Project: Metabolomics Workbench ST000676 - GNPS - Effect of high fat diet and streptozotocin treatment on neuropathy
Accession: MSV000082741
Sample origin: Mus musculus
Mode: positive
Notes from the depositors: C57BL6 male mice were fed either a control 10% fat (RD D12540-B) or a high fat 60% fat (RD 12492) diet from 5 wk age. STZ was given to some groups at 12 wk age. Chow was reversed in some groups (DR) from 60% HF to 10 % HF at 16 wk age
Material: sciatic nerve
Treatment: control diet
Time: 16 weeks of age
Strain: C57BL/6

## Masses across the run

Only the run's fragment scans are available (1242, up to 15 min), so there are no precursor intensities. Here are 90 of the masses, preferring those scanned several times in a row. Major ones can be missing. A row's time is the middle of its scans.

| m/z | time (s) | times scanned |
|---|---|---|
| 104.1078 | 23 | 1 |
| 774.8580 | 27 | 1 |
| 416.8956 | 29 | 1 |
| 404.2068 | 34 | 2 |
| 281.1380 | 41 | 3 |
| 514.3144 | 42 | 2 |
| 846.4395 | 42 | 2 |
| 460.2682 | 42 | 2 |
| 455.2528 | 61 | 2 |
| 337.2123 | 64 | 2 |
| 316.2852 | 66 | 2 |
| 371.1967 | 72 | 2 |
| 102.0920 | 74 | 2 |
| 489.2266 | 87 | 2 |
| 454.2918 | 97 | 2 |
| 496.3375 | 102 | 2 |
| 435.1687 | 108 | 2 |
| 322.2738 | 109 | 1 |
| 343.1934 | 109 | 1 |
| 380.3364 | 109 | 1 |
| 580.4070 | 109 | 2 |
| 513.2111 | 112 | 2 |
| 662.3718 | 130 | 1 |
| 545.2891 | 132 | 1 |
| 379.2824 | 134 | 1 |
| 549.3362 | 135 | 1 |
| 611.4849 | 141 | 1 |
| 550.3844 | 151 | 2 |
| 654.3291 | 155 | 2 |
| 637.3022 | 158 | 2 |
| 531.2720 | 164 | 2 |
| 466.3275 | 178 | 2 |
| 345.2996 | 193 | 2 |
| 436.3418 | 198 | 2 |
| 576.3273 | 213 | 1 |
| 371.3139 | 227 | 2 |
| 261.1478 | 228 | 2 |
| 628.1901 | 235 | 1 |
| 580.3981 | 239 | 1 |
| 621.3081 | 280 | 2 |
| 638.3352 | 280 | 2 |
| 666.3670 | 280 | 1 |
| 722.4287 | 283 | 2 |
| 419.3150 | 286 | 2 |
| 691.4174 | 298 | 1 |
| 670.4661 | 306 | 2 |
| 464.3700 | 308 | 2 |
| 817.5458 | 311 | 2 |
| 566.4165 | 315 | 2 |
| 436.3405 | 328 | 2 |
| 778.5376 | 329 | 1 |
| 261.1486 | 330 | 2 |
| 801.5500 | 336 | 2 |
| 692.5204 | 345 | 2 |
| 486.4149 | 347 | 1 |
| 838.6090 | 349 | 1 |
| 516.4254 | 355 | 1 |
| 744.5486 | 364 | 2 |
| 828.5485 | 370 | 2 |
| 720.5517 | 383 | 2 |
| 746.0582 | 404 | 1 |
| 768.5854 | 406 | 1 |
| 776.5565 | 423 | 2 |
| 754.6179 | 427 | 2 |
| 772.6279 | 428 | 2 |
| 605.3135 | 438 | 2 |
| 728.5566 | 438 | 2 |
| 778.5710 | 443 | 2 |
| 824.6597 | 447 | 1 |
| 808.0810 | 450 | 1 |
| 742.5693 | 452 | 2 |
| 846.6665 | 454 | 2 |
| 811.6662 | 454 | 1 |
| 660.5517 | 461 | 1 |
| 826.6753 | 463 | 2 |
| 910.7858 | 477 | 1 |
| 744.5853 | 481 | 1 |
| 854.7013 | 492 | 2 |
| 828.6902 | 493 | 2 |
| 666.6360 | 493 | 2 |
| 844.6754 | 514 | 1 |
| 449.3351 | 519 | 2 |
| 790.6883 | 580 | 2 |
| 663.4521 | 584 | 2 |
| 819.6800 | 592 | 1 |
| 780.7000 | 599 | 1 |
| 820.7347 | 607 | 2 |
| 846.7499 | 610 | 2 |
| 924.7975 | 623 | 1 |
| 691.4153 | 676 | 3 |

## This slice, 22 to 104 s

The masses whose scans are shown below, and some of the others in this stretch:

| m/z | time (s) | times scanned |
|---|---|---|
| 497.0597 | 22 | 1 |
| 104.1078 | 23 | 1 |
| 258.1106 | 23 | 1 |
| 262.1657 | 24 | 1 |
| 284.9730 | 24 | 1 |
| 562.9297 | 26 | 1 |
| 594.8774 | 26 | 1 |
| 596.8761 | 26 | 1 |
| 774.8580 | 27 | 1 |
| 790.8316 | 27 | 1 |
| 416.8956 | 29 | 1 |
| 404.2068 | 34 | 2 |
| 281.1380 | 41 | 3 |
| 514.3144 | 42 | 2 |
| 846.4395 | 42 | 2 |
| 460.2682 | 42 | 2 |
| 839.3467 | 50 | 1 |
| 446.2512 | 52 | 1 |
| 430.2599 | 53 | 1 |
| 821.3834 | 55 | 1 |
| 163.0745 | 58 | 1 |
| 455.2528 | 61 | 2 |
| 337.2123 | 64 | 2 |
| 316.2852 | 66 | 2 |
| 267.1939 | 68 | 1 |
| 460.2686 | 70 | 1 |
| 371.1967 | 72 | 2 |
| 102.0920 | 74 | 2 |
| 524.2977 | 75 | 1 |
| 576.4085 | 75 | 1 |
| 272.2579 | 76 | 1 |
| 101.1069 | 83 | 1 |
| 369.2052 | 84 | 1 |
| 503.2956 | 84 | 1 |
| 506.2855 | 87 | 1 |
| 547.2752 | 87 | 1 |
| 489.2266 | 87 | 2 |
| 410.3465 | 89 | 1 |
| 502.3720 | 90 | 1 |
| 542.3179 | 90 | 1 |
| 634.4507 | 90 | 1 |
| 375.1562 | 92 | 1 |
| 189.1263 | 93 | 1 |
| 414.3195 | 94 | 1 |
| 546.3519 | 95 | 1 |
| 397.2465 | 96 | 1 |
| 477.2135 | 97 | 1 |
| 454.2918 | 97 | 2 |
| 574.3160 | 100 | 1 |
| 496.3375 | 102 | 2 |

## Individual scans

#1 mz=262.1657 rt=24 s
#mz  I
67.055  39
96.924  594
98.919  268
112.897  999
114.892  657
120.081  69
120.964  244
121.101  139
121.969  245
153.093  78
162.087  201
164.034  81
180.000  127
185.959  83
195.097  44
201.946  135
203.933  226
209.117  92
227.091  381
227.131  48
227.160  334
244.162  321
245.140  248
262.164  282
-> Best ion formula, uncertain: C12H24NO5+. This spectrum alone may not be enough to confirm it. Some main peaks are unassigned, so the spectrum may be mixed.

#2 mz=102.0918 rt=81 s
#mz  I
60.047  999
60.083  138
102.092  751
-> Best ion formula, uncertain: C5H12NO+.

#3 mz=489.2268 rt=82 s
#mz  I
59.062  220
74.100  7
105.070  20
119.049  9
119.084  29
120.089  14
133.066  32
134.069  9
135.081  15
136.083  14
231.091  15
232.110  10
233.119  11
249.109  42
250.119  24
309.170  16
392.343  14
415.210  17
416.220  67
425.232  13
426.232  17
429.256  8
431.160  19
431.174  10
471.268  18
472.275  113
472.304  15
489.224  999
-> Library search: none. Formula: undetermined. Small ions: 135.081 C9H11O+, 105.070 C8H9+.

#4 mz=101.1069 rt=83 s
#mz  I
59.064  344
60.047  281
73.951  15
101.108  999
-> Likely formula C5H12N2 ([M+H]+, ion C5H13N2+).

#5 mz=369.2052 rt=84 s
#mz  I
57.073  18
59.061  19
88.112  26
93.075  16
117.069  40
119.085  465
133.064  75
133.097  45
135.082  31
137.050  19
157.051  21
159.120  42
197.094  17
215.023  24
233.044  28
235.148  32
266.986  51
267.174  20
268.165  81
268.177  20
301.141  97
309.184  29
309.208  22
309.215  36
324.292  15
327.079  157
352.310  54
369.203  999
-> Best ion formula, uncertain: C23H29O4+.
Peak formulas, by exact mass:
- 117.069 = C9H9+
- 119.085 = C9H11+
- 133.064 = C9H9O+
- 235.148 = C18H19+ loss of C5H10O4
- 267.174 = C19H23O+ loss of C4H6O3
- 268.165 = C15H24O4+•
- 309.184 = C21H25O2+ loss of C2H4O2
- 369.203 = C23H29O4+ precursor

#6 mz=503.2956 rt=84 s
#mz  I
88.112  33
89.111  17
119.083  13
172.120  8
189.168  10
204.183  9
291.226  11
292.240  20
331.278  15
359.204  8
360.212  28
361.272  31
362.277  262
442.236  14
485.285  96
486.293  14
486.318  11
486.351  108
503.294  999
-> Best ion formula, uncertain: C27H44NaO7+.
Chance of each structure for C27H44O7 [M+Na]+:
- Ecdysterone, CC(C)(O)CCC(O)C(C)(O)C1CCC2(O)C3=CC(=O)C4CC(O)C(O)CC4(C)C3CCC12C (28%)
- Ajugasterone C, CC(C)CCC(O)C(C)(O)C1CCC2(O)C3=CC(=O)C4CC(O)C(O)CC4(C)C3C(O)CC12C (3%)
- not listed (69%)
Peak formulas, by exact mass:
- 485.285 = C27H42NaO6+ loss of H2O
- 503.294 = C27H44NaO7+ precursor

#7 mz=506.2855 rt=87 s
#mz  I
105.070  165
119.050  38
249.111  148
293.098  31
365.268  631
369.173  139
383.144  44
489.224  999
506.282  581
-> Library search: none. Formula: undetermined. Neutral losses: C2H8NO4P to 365.268. Small ions: 105.070 C8H9+.

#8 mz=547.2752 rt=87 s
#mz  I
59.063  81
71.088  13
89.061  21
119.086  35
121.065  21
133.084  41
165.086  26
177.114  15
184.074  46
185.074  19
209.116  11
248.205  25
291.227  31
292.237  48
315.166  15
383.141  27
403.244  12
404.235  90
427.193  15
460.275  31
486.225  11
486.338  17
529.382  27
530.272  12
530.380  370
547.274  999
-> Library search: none. Formula: undetermined. Small ions: 119.086 C9H11+, 89.061 C4H9O2+.

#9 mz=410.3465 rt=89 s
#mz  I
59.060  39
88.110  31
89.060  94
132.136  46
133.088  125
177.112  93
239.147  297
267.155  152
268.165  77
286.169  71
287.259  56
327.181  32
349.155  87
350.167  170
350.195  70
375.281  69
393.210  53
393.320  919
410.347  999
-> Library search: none. Formula: undetermined. Neutral losses: NH3 to 393.320. Small ions: 89.060 C4H9O2+.

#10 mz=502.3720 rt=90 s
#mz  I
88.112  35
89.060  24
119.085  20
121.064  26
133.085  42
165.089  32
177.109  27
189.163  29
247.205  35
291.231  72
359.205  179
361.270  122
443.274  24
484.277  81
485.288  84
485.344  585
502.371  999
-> Tentatively CCCCCCCCCc1ccc(OCCOCCOCCOCCOCCOCCO)cc1 or a related isomer (C27H48O7, [M+NH4]+).
Chance of each structure for C27H48O7 [M+NH4]+:
- CCCCCCCCCc1ccc(OCCOCCOCCOCCOCCOCCO)cc1 (37%)
- CCCCCCC(C)(C)c1ccc(OCCOCCOCCOCCOCCOCCO)cc1 (5%)
- CCC(C)CCC(CC)c1ccc(OCCOCCOCCOCCOCCOCCO)cc1 (4%)
- CCCCCC(C)(CC)c1ccc(OCCOCCOCCOCCOCCOCCO)cc1 (3%)
- not listed (51%)
Peak formulas, by exact mass:
- 121.064 = C8H9O+
- 189.163 = C14H21+
- 247.205 = C17H27O+
- 359.205 = C18H31O7+ loss of C9H21N
- 485.344 = C27H49O7+ loss of NH3
- 502.371 = C27H52NO7+ precursor

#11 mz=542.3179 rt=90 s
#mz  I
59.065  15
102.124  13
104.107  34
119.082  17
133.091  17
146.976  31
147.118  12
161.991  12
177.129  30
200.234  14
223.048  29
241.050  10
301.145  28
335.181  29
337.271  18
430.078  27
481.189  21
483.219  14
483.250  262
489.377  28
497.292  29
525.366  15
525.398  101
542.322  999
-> A weak lead: LPC 18:2, C26H50NO7P, [M+Na]+.
Peak formulas, by exact mass:
- 104.107 = C5H14NO+
- 161.991 = C2H6NNaO4P+
- 301.145 = C14H24NO4P+•
- 337.271 = C19H38NaO3+
- 483.250 = C23H41NaO7P+ loss of C3H9N
- 542.322 = C26H50NNaO7P+ precursor

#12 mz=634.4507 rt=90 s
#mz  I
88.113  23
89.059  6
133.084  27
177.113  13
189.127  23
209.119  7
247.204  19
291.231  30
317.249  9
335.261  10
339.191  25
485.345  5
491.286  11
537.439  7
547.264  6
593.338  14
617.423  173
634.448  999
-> [M+NH4]+ of C33H60O10; best candidate, uncertain: Nonoxynol-9, CCCCCCCCCc1ccc(OCCOCCOCCOCCOCCOCCOCCOCCOCCO)cc1. Likely class: Phenol ethers.
Chance of each structure for C33H60O10 [M+NH4]+:
- Nonoxynol-9, CCCCCCCCCc1ccc(OCCOCCOCCOCCOCCOCCOCCOCCOCCO)cc1 (63%)
- CCC(C)CCC(CC)c1ccc(OCCOCCOCCOCCOCCOCCOCCOCCOCCO)cc1 (7%)
- CCC(C)CC(C)(CC)c1ccc(OCCOCCOCCOCCOCCOCCOCCOCCOCCO)cc1 (6%)
- CCCCCCC(C)(C)c1ccc(OCCOCCOCCOCCOCCOCCOCCOCCOCCO)cc1 (4%)
- not listed (20%)
Peak formulas, by exact mass:
- 177.113 = C8H17O4+
- 189.127 = C13H17O+
- 247.204 = C17H27O+
- 291.231 = C19H31O2+
- 317.249 = C21H33O2+
- 491.286 = C24H43O10+ loss of C9H21N
- 617.423 = C33H61O10+ loss of NH3
- 634.448 = C33H64NO10+ precursor

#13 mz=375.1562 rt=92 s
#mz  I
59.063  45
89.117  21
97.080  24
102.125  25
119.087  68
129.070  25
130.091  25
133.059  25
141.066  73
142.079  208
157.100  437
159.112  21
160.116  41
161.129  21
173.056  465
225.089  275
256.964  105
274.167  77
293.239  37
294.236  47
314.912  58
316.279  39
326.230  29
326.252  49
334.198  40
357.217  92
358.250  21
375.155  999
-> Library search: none. Formula: undetermined. Small ions: 129.070 C10H9+, 119.087 C9H11+.

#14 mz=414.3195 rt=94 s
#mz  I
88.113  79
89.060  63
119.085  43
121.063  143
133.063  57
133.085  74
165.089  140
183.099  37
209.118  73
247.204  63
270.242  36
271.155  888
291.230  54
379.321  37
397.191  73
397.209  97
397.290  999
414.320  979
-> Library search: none. Formula: undetermined. Small ions: 89.060 C4H9O2+, 88.113 C5H14N+.

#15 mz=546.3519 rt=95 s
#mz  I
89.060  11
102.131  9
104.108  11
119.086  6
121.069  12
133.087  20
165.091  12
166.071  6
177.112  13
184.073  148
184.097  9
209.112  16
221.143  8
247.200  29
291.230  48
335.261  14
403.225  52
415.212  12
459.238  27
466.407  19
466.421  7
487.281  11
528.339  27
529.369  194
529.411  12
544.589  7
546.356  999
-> Likely formula C28H52NO7P ([M+H]+, ion C28H53NO7P+).

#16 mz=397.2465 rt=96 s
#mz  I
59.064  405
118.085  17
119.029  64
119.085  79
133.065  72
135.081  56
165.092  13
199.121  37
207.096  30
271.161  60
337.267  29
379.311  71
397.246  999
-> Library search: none. Formula: undetermined. Small ions: 135.081 C9H11O+, 119.085 C9H11+.

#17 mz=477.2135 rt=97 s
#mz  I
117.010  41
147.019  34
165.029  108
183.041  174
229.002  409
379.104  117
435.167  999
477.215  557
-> Best ion formula, uncertain: C22H39O7P2+. Likely class: Benzene and substituted derivatives.
Peak formulas, by exact mass:
- 229.002 = C5H11O6P2+
- 379.104 = C15H25O7P2+ loss of C7H14
- 435.167 = C19H33O7P2+ loss of C3H6
- 477.215 = C22H39O7P2+ precursor

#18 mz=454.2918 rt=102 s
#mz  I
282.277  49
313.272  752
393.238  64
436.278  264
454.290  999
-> Level 3: LPE 16:0 | C21H44NO7P | [M+H]+.
Peak formulas, by exact mass:
- 313.272 = C19H37O3+ loss of C2H8NO4P
- 393.238 = C19H38O6P+ loss of C2H7NO
- 454.290 = C21H45NO7P+ precursor

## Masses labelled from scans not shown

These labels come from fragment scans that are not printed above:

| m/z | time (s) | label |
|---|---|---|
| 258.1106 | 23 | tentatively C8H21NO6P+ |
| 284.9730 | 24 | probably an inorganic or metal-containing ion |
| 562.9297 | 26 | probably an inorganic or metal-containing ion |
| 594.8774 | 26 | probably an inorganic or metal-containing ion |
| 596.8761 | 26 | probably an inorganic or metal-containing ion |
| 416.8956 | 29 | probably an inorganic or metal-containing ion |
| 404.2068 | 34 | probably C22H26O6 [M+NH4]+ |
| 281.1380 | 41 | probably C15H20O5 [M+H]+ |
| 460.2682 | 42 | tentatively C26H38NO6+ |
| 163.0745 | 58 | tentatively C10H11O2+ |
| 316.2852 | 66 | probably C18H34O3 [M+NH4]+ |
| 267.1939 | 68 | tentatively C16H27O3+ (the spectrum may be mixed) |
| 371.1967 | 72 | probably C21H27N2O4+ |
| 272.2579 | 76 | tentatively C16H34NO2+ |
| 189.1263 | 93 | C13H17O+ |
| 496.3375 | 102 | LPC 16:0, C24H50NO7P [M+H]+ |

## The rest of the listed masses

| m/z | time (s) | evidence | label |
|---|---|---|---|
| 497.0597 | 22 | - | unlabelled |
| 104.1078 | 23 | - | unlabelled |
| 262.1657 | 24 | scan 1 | tentatively C12H24NO5+ (the spectrum may be mixed) |
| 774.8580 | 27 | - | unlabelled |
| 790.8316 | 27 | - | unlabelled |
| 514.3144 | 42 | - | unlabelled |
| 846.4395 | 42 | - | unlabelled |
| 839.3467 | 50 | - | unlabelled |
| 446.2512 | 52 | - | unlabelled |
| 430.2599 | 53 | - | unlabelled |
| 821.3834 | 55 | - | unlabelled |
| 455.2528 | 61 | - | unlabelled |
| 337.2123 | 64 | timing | probably [M+K]+ of the molecule that gives 316.2852 (C18H34O3) |
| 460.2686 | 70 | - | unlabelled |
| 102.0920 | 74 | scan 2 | tentatively C5H12NO+ |
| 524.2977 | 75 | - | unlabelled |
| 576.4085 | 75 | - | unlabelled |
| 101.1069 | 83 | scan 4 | probably C5H12N2 [M+H]+ |
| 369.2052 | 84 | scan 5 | tentatively C23H29O4+ |
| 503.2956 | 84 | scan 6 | tentatively C27H44NaO7+ |
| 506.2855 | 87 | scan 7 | unlabelled |
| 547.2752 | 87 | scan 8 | unlabelled |
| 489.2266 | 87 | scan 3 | unlabelled |
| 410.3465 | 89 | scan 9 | unlabelled |
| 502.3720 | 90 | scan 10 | tentatively CCCCCCCCCc1ccc(OCCOCCOCCOCCOCCOCCO)cc1 or an isomer, C27H48O7 [M+NH4]+, usually a lab contaminant |
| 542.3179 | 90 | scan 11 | tentatively LPC 18:2, C26H50NO7P [M+Na]+ |
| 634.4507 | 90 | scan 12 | tentatively Nonoxynol-9, C33H60O10 [M+NH4]+, usually a lab contaminant |
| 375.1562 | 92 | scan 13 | unlabelled |
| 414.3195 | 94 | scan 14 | unlabelled |
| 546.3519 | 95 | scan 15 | probably C28H52NO7P [M+H]+ |
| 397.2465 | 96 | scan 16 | unlabelled |
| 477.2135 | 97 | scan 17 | tentatively C22H39O7P2+ |
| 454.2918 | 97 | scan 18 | LPE 16:0, C21H44NO7P [M+H]+ |
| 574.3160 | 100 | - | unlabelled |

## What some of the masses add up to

- At 66 s, 2 masses probably come from one molecule, C18H34O3: 316.2852 [M+NH4]+ and 337.2123 [M+K]+.